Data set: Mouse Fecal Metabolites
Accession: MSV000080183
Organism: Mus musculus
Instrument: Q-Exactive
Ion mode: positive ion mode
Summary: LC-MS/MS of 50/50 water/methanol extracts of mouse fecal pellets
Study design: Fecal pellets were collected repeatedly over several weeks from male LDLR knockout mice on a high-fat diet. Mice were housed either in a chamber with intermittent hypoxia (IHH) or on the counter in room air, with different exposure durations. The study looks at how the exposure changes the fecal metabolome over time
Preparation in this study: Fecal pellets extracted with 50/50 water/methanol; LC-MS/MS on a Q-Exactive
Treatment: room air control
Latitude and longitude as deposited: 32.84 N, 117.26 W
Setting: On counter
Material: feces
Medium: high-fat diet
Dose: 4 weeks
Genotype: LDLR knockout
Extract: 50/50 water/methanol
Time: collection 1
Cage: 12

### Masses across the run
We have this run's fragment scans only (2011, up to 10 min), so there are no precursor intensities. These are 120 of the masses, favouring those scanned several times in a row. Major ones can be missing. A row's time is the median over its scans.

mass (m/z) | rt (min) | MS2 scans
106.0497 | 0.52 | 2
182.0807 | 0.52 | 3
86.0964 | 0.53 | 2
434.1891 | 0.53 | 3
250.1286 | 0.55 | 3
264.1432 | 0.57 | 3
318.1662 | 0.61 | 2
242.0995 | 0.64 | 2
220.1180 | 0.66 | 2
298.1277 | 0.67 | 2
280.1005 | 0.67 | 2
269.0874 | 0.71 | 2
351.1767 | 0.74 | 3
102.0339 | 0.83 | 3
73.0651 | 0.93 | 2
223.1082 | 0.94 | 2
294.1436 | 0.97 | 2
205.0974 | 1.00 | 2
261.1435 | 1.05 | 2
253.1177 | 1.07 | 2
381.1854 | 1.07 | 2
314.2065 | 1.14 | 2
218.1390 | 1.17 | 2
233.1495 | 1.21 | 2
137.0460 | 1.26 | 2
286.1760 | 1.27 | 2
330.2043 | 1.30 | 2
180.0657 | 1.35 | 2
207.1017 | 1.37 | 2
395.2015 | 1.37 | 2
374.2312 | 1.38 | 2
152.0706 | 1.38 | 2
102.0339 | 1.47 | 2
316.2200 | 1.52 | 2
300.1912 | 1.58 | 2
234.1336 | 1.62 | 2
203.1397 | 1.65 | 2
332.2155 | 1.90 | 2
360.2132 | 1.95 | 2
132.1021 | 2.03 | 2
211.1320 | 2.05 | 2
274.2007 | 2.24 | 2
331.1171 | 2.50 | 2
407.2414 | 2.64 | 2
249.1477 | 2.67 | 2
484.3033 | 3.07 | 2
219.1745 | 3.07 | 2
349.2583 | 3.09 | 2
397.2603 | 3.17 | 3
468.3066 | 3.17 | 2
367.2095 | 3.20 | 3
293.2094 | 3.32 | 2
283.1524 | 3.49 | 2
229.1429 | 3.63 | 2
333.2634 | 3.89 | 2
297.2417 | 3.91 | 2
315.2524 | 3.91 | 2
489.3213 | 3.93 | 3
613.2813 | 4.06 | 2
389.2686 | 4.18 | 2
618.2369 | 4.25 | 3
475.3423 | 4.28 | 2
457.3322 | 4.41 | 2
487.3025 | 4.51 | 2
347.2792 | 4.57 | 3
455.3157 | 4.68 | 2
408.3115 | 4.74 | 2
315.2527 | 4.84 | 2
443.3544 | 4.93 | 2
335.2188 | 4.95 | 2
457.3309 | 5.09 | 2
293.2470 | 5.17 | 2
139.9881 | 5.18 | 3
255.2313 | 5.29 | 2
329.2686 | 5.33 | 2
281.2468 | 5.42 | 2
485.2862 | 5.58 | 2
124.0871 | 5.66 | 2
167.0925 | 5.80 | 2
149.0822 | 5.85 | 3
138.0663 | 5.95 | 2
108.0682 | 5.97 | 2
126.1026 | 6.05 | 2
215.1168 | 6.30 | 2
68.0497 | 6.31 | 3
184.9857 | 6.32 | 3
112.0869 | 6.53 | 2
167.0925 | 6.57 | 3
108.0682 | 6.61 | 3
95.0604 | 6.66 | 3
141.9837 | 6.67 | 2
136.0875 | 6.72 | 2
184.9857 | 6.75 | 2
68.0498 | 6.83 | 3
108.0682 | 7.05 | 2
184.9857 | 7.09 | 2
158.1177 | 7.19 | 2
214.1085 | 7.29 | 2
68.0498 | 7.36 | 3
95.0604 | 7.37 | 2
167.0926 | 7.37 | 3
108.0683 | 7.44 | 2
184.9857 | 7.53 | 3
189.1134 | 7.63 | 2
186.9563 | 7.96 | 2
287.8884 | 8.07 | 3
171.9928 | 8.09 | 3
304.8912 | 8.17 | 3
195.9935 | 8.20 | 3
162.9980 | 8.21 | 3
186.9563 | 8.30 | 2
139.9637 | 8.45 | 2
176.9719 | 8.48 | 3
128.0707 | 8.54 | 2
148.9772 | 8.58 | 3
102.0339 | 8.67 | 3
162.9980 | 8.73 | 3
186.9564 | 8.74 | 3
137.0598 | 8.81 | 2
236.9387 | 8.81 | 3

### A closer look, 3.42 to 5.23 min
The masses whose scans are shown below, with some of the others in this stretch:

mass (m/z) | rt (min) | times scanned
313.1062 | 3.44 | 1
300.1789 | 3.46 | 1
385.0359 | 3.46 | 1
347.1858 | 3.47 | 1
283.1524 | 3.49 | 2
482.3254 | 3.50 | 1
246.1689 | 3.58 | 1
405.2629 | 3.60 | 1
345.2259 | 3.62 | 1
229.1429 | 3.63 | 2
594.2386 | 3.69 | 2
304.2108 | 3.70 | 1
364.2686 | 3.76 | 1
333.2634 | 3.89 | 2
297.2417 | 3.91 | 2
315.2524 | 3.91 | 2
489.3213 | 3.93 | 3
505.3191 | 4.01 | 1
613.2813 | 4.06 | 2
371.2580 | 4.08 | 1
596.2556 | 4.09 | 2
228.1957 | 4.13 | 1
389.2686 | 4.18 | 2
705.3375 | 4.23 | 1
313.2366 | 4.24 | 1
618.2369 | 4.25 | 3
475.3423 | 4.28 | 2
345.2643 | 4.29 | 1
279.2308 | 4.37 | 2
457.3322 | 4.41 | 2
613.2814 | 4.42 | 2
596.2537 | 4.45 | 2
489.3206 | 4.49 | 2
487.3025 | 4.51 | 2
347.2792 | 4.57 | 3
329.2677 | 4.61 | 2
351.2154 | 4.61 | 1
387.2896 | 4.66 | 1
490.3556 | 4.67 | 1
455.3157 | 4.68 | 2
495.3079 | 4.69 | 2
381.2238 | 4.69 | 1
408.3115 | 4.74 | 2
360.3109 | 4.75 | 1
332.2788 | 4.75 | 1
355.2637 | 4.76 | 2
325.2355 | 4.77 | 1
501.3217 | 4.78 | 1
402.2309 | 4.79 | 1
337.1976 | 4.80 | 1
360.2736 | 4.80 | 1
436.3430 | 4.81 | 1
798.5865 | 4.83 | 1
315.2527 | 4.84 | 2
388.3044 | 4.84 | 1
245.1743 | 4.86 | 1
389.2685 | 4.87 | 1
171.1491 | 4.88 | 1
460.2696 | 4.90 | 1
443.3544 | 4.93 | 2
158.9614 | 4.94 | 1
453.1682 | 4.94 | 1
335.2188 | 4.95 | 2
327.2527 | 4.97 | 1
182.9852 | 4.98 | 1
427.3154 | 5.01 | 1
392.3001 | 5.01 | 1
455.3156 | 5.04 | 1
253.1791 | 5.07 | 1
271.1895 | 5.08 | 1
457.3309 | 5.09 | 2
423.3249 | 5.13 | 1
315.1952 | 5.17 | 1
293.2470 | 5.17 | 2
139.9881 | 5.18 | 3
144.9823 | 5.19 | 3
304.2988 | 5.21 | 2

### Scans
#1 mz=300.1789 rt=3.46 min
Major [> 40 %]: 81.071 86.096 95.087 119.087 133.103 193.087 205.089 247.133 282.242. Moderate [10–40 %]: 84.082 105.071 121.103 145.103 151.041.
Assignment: Small ions: 105.071 C8H9+, 95.087 C7H11+, 86.096 C5H12N+, 84.082 C5H10N+, 81.071 C6H9+.

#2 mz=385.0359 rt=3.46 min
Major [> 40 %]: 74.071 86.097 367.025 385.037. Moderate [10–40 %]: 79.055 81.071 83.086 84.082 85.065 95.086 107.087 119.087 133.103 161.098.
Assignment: Neutral losses: H2O to 367.025. Small ions: 119.087 C9H11+, 107.087 C8H11+, 95.086 C7H11+, 86.097 C5H12N+, 85.065 C5H9O+, 84.082 C5H10N+, 83.086 C6H11+, 81.071 C6H9+, 79.055 C6H7+, 74.071 C2H8N3+. Formula candidates: C16H16BrF2N2O2+ 0.45.

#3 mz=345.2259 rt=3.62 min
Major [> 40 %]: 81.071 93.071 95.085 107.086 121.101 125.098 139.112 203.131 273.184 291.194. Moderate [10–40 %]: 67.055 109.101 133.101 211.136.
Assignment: Neutral losses: 3 H2O to 291.194. Small ions: 133.101 C10H13+, 121.101 C9H13+, 109.101 C8H13+, 107.086 C8H11+, 95.085 C7H11+, 93.071 C7H9+, 81.071 C6H9+, 67.055 C5H7+.

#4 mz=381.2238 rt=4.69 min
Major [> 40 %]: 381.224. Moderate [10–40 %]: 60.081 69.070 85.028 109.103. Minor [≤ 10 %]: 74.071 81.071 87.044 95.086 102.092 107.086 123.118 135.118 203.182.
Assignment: C19H34NaO6+; most likely C19H34O6 as [M+Na]+. No structure assigned. Another ion of the same compound would help confirm this. Estimated probability 0.88.
Peak formulas, by exact mass: 69.070 = C5H9+; 81.071 = C6H9+; 85.028 = C4H5O2+; 87.044 = C4H7O2+; 95.086 = C7H11+; 107.086 = C8H11+; 381.224 = C19H34NaO6+ (precursor)

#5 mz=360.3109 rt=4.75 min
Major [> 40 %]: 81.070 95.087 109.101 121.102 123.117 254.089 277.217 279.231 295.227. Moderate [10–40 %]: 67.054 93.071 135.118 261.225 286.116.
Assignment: C20H42NO4+; most likely C20H38O4 as [M+NH4]+. No structure assigned. Estimated probability 0.85.
Peak formulas, by exact mass: 67.054 = C5H7+; 81.070 = C6H9+; 93.071 = C7H9+; 95.087 = C7H11+; 109.101 = C8H13+; 121.102 = C9H13+; 123.117 = C9H15+; 279.231 = C18H31O2+

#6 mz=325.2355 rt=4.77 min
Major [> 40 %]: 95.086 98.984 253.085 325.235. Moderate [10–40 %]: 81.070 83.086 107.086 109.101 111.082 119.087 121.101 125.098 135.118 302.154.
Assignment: Composition C17H34NaO4+; not identified further. Another ion of the same compound would help confirm this.

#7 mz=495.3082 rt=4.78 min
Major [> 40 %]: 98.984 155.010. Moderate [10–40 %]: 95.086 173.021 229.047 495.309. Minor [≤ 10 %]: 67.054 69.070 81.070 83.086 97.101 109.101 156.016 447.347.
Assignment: C24H48O8P+; most likely C24H47O8P as [M+H]+. No structure assigned. Estimated probability 0.99. Likely class: Glycerophospholipids.
Peak formulas, by exact mass: 67.054 = C5H7+; 81.070 = C6H9+; 83.086 = C6H11+; 95.086 = C7H11+; 97.101 = C7H13+; 98.984 = H4O4P+; 109.101 = C8H13+; 155.010 = C3H8O5P+; 173.021 = C3H10O6P+; 229.047 = C6H14O7P+; 495.309 = C24H48O8P+ (precursor)

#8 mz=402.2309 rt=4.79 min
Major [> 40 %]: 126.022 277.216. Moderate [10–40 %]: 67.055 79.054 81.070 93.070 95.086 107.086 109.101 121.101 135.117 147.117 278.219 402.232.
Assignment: Tentatively the lipid FA 18:3;O amide of taurine (C20H35NO5S, [M+H]+). Estimated probability 0.62.
Peak formulas, by exact mass: 67.055 = C5H7+; 79.054 = C6H7+; 81.070 = C6H9+; 93.070 = C7H9+; 95.086 = C7H11+; 107.086 = C8H11+; 109.101 = C8H13+; 121.101 = C9H13+; 126.022 = C2H8NO3S+; 135.117 = C10H15+; 147.117 = C11H15+; 277.216 = C18H29O2+ (C2H7NO3S lost); 402.232 = C20H36NO5S+ (precursor)

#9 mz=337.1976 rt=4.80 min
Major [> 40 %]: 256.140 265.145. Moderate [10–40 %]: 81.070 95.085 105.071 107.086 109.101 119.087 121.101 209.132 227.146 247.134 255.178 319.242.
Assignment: Small ions: 121.101 C9H13+, 109.101 C8H13+, 107.086 C8H11+, 105.071 C8H9+, 95.085 C7H11+, 81.070 C6H9+.

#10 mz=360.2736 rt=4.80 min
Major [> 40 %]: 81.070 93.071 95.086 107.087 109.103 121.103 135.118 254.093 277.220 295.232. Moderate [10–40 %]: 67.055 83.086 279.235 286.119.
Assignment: Tentative composition C19H38NO5+. Another ion of the same compound would help confirm this.

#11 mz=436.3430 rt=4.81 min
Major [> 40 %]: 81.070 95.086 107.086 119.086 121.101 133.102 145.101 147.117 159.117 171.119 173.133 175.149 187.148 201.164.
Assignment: Composition C26H46NO4+; not identified further. This scan alone may not settle the call. Estimated probability 0.91.
Peak formulas, by exact mass: 81.070 = C6H9+; 95.086 = C7H11+; 107.086 = C8H11+; 119.086 = C9H11+; 121.101 = C9H13+; 133.102 = C10H13+; 145.101 = C11H13+; 147.117 = C11H15+; 159.117 = C12H15+; 173.133 = C13H17+; 175.149 = C13H19+; 187.148 = C14H19+; 201.164 = C15H21+

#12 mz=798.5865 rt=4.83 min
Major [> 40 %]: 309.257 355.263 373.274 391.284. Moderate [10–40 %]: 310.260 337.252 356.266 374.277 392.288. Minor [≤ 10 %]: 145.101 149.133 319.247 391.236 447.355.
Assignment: Tentative composition C48H80NO8+. Another ion of the same compound would help confirm this. Estimated probability 0.90.
Peak formulas, by exact mass: 145.101 = C11H13+; 149.133 = C11H17+; 309.257 = C23H33+; 337.252 = C24H33O+; 355.263 = C24H35O2+; 373.274 = C24H37O3+; 391.284 = C24H39O4+

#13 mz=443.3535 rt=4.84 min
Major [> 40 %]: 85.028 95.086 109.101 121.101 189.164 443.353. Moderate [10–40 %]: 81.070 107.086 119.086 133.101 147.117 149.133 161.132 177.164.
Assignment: Small ions: 161.132 C12H17+, 149.133 C11H17+, 147.117 C11H15+, 133.101 C10H13+, 121.101 C9H13+, 119.086 C9H11+, 109.101 C8H13+, 107.086 C8H11+, 95.086 C7H11+, 85.028 C4H5O2+, 81.070 C6H9+.

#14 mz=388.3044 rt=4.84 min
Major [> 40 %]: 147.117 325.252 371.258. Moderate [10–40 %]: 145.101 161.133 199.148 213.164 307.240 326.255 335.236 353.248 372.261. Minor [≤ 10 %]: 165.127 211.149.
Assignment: Composition C21H42NO5+; not identified further. Another ion of the same compound would help confirm this. Some main peaks are unassigned, so the spectrum may be mixed.

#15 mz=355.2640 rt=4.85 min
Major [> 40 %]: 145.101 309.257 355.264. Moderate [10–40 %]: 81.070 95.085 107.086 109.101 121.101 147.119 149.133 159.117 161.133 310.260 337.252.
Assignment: Likely 12-Ketolithocholic acid, CC(CCC(=O)O)C1CCC2C3CCC4CC(O)CCC4(C)C3CC(=O)C12C (C24H38O4, [M+H-2H2O]+). Estimated probability 0.70. Likely class: Steroids and steroid derivatives.
Peak formulas, by exact mass: 81.070 = C6H9+; 95.085 = C7H11+; 107.086 = C8H11+; 109.101 = C8H13+; 121.101 = C9H13+; 145.101 = C11H13+; 149.133 = C11H17+; 159.117 = C12H15+ (C12H20O2 lost); 161.133 = C12H17+ (C12H18O2 lost); 309.257 = C23H33+ (CH2O2 lost); 337.252 = C24H33O+ (H2O lost); 355.264 = C24H35O2+ (precursor)
Structure candidates for C24H38O4 [M+H-2H2O]+, most likely first: 12-Ketolithocholic acid, CC(CCC(=O)O)C1CCC2C3CCC4CC(O)CCC4(C)C3CC(=O)C12C, p=70%; not listed, p=30%

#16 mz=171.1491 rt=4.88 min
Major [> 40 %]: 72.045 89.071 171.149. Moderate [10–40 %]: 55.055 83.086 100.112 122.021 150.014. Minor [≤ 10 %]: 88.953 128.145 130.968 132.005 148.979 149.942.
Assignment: Tentatively 3-Cyclohexyl-1,1-dimethylurea, CN(C)C(=O)NC1CCCCC1 (C9H18N2O, [M+H]+). Estimated probability 0.62.
Peak formulas, by exact mass: 55.055 = C4H7+ (C5H12N2O lost); 72.045 = C3H6NO+ (C6H13N lost); 83.086 = C6H11+ (C3H8N2O lost); 89.071 = C3H9N2O+ (C6H10 lost); 100.112 = C6H14N+ (C3H5NO lost); 171.149 = C9H19N2O+ (precursor)
Structure candidates for C9H18N2O [M+H]+, most likely first: 3-Cyclohexyl-1,1-dimethylurea, CN(C)C(=O)NC1CCCCC1, p=62%; not listed, p=38%

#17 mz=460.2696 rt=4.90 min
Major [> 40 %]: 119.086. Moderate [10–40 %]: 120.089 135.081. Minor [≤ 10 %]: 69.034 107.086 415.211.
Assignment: Small ions: 119.086 C9H11+. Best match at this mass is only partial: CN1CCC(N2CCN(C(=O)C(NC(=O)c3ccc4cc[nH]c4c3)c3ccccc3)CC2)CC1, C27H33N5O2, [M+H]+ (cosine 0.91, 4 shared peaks).

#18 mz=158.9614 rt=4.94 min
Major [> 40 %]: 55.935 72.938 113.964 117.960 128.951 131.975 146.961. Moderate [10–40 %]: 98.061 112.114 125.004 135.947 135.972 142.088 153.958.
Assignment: Reads as salt cluster ion. This scan alone may not settle the call. Estimated probability 0.78.

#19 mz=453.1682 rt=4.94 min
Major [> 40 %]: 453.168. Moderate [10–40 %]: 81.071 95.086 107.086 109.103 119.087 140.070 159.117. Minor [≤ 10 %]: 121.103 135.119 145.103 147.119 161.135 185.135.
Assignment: Small ions: 159.117 C12H15+, 107.086 C8H11+, 95.086 C7H11+, 81.071 C6H9+.

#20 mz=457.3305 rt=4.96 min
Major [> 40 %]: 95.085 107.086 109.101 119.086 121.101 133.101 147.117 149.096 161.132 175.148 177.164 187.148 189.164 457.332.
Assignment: Composition C29H45O4+; not identified further. This scan alone may not settle the call. Estimated probability 0.98.
Peak formulas, by exact mass: 95.085 = C7H11+; 107.086 = C8H11+; 109.101 = C8H13+; 119.086 = C9H11+; 121.101 = C9H13+; 133.101 = C10H13+; 147.117 = C11H15+; 149.096 = C10H13O+; 161.132 = C12H17+; 175.148 = C13H19+; 177.164 = C13H21+; 187.148 = C14H19+; 189.164 = C14H21+; 457.332 = C29H45O4+ (precursor)

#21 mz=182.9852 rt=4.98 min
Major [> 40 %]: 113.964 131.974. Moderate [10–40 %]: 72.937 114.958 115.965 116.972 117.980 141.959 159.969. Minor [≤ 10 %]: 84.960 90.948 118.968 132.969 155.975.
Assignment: Reads as inorganic or metal-containing ion. Estimated probability 0.80.

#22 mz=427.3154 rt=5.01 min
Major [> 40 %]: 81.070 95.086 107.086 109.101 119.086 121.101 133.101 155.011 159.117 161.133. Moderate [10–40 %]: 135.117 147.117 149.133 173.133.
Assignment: Small ions: 173.133 C13H17+, 161.133 C12H17+, 159.117 C12H15+, 149.133 C11H17+, 147.117 C11H15+, 135.117 C10H15+, 133.101 C10H13+, 121.101 C9H13+, 119.086 C9H11+, 109.101 C8H13+, 107.086 C8H11+, 95.086 C7H11+, 81.070 C6H9+. Formula candidates: C26H44NaO3+ 0.15.

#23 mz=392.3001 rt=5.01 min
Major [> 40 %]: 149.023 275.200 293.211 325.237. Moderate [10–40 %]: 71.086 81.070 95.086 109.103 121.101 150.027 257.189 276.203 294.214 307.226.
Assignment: C20H42NO6+; most likely C20H38O6 as [M+NH4]+. No structure assigned. Estimated probability 0.95.
Peak formulas, by exact mass: 71.086 = C5H11+; 81.070 = C6H9+; 95.086 = C7H11+; 121.101 = C9H13+; 275.200 = C18H27O2+; 293.211 = C18H29O3+; 307.226 = C19H31O3+; 325.237 = C19H33O4+
Structure candidates for C20H38O6 [M+NH4]+, most likely first: Dimethyl (+/-)-phloionate, COC(=O)CCCCCCCC(O)C(O)CCCCCCCC(=O)OC, p=20%; not listed, p=80%

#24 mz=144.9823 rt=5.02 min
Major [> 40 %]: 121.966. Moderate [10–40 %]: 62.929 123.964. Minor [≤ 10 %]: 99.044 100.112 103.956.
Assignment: Reads as inorganic or metal-containing ion. Estimated probability 0.80.

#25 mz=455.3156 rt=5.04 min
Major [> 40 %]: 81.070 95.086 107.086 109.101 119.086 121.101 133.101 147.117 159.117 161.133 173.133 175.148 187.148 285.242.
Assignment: Small ions: 173.133 C13H17+, 161.133 C12H17+, 159.117 C12H15+, 147.117 C11H15+, 133.101 C10H13+, 121.101 C9H13+, 119.086 C9H11+, 109.101 C8H13+, 107.086 C8H11+, 95.086 C7H11+, 81.070 C6H9+.

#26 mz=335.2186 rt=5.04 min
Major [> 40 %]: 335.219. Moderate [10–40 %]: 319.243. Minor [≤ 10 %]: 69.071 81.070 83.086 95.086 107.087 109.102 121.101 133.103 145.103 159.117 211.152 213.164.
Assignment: C18H32NaO4+; most likely C18H32O4 as [M+Na]+. No structure assigned. This scan alone may not settle the call. Estimated probability 0.79.
Peak formulas, by exact mass: 69.071 = C5H9+; 81.070 = C6H9+; 83.086 = C6H11+; 95.086 = C7H11+; 107.087 = C8H11+; 109.102 = C8H13+; 121.101 = C9H13+; 159.117 = C12H15+; 213.164 = C16H21+; 335.219 = C18H32NaO4+ (precursor)

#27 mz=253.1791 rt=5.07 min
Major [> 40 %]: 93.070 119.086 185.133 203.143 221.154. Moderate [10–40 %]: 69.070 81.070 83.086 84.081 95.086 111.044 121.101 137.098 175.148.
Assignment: Neutral losses: CH4O to 221.154. Small ions: 121.101 C9H13+, 119.086 C9H11+, 95.086 C7H11+, 93.070 C7H9+, 83.086 C6H11+, 81.070 C6H9+, 69.070 C5H9+.

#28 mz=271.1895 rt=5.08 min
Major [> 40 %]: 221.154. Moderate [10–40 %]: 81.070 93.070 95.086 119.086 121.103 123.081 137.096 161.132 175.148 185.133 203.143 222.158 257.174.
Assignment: Tentatively the lipid FA 14:2;O2 methyl ester (C15H26O4, [M+H]+). Estimated probability 0.52.
Peak formulas, by exact mass: 81.070 = C6H9+ (C9H18O4 lost); 93.070 = C7H9+ (C8H18O4 lost); 95.086 = C7H11+ (C8H16O4 lost); 119.086 = C9H11+; 123.081 = C8H11O+ (C7H16O3 lost); 137.096 = C9H13O+ (C6H14O3 lost); 161.132 = C12H17+; 175.148 = C13H19+; 185.133 = C14H17+; 203.143 = C14H19O+; 221.154 = C14H21O2+; 257.174 = C14H25O4+ (CH2 lost)

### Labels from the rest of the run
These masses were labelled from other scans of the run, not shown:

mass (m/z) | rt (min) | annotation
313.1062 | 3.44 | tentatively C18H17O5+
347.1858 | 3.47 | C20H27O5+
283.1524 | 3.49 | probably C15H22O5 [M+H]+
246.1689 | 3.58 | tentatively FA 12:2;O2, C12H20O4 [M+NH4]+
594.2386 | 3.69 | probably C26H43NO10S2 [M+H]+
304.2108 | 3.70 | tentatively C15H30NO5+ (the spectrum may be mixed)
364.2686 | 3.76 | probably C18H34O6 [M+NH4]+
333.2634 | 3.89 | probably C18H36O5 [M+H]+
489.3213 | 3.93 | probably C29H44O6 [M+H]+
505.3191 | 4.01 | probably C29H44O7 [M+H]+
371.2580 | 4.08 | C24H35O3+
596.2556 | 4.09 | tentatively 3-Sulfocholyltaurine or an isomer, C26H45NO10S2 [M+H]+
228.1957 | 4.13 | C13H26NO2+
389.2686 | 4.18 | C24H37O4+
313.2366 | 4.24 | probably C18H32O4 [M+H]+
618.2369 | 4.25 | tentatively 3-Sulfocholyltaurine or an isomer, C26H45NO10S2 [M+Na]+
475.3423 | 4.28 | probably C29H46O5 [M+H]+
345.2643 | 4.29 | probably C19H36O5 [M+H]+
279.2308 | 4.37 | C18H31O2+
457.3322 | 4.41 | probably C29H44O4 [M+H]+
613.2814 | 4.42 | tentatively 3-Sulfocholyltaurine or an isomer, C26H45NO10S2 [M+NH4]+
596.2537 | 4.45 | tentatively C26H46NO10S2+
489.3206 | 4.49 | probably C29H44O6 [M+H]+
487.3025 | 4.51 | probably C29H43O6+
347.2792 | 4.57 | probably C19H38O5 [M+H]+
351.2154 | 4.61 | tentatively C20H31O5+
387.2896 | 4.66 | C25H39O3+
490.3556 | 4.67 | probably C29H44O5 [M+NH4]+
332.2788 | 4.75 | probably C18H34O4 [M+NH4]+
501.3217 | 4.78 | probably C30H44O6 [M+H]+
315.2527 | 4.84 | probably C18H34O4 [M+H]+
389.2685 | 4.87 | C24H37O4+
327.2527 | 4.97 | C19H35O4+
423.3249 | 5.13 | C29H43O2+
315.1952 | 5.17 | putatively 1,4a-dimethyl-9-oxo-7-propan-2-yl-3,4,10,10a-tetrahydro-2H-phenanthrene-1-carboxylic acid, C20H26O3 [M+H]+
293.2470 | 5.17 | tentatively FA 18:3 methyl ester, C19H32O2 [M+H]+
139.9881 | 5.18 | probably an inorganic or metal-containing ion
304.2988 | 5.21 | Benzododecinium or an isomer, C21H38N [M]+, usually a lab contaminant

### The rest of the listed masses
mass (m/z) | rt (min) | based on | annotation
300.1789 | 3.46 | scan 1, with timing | probably [M+NH4]+ of the molecule that gives 283.1524 (C15H22O5)
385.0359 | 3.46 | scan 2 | no label
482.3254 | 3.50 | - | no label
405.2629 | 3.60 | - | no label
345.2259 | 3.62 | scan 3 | no label
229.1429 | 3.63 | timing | probably [M+H]+ of the molecule that gives 246.1689 (tentatively FA 12:2;O2)
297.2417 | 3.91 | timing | probably [M+H-2H2O]+ of the molecule that gives 333.2634 (C18H36O5)
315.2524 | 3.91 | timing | probably [M+H-H2O]+ of the molecule that gives 333.2634 (C18H36O5)
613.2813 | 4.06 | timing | probably [M+NH4]+ of the molecule that gives 596.2556 (tentatively 3-Sulfocholyltaurine or an isomer)
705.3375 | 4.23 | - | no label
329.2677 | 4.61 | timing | probably [M+H-H2O]+ of the molecule that gives 347.2792 (C19H38O5)
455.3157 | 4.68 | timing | probably [M+H-H2O]+ of the molecule that gives 490.3556 (C29H44O5)
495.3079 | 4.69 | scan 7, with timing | probably C24H47O8P [M+H]+, though it may just be [M+Na]+ of the molecule that gives 490.3556 (C29H44O5)
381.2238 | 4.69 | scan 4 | probably C19H34O6 [M+Na]+
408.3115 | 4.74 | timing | probably [M+NH4]+ of the molecule that gives 355.2637 (likely 12-Ketolithocholic acid)
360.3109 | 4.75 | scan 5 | probably C20H38O4 [M+NH4]+
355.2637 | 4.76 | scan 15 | likely 12-Ketolithocholic acid, C24H38O4 [M+H-2H2O]+
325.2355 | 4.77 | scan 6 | probably C17H34NaO4+
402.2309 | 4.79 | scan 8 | tentatively FA 18:3;O amide of taurine, C20H35NO5S [M+H]+
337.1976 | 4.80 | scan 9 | no label
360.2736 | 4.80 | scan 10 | tentatively C19H38NO5+
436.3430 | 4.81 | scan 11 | probably C26H46NO4+
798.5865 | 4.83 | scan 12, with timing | probably [2M+NH4]+ of the molecule that gives 355.2637 (likely 12-Ketolithocholic acid)
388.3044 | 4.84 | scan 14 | probably C21H42NO5+ (the spectrum may be mixed)
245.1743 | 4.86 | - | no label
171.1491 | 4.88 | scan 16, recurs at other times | tentatively 3-Cyclohexyl-1,1-dimethylurea, C9H18N2O [M+H]+ (perhaps background, or a peak's tail)
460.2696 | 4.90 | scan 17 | no label
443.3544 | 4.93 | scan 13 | no label
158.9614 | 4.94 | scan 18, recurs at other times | probably a salt cluster ion (perhaps background, or a peak's tail)
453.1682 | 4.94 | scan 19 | no label
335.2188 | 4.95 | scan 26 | probably C18H32O4 [M+Na]+
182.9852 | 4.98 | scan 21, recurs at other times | probably an inorganic or metal-containing ion (perhaps background, or a peak's tail)
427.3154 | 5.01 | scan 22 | no label
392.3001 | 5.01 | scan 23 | probably C20H38O6 [M+NH4]+
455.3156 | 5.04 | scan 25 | no label
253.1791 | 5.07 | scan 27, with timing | probably [M+H-H2O]+ of the molecule that gives 271.1895 (tentatively FA 14:2;O2 methyl ester)
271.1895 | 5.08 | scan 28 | tentatively FA 14:2;O2 methyl ester, C15H26O4 [M+H]+
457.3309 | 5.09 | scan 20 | probably C29H45O4+
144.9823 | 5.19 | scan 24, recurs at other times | probably an inorganic or metal-containing ion (perhaps background, or a peak's tail)

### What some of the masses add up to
- At 3.49 min, 2 masses probably come from one molecule, C15H22O5: 283.1524 [M+H]+ and 300.1789 [M+NH4]+.
- At 3.58 min, 2 masses probably come from one molecule, tentatively FA 12:2;O2 (C12H20O4): 246.1689 [M+NH4]+ and 229.1429 [M+H]+.
- At 3.89 min, 3 masses probably come from one molecule, C18H36O5: 333.2634 [M+H]+, 315.2524 [M+H-H2O]+ and 297.2417 [M+H-2H2O]+.
- At 4.09 min, 2 masses probably come from one molecule, tentatively 3-Sulfocholyltaurine or an isomer (C26H45NO10S2): 596.2556 [M+H]+ and 613.2813 [M+NH4]+.
- At 4.57 min, 2 masses probably come from one molecule, C19H38O5: 347.2792 [M+H]+ and 329.2677 [M+H-H2O]+.
- At 4.67 min, 2 masses probably come from one molecule, C29H44O5: 490.3556 [M+NH4]+ and 455.3157 [M+H-H2O]+.
- At 4.76 min, 3 masses probably come from one molecule, likely 12-Ketolithocholic acid (C24H38O4): 355.2637 [M+H-2H2O]+, 408.3115 [M+NH4]+ and 798.5865 [2M+NH4]+.
- At 5.08 min, 2 masses probably come from one molecule, tentatively FA 14:2;O2 methyl ester (C15H26O4): 271.1895 [M+H]+ and 253.1791 [M+H-H2O]+.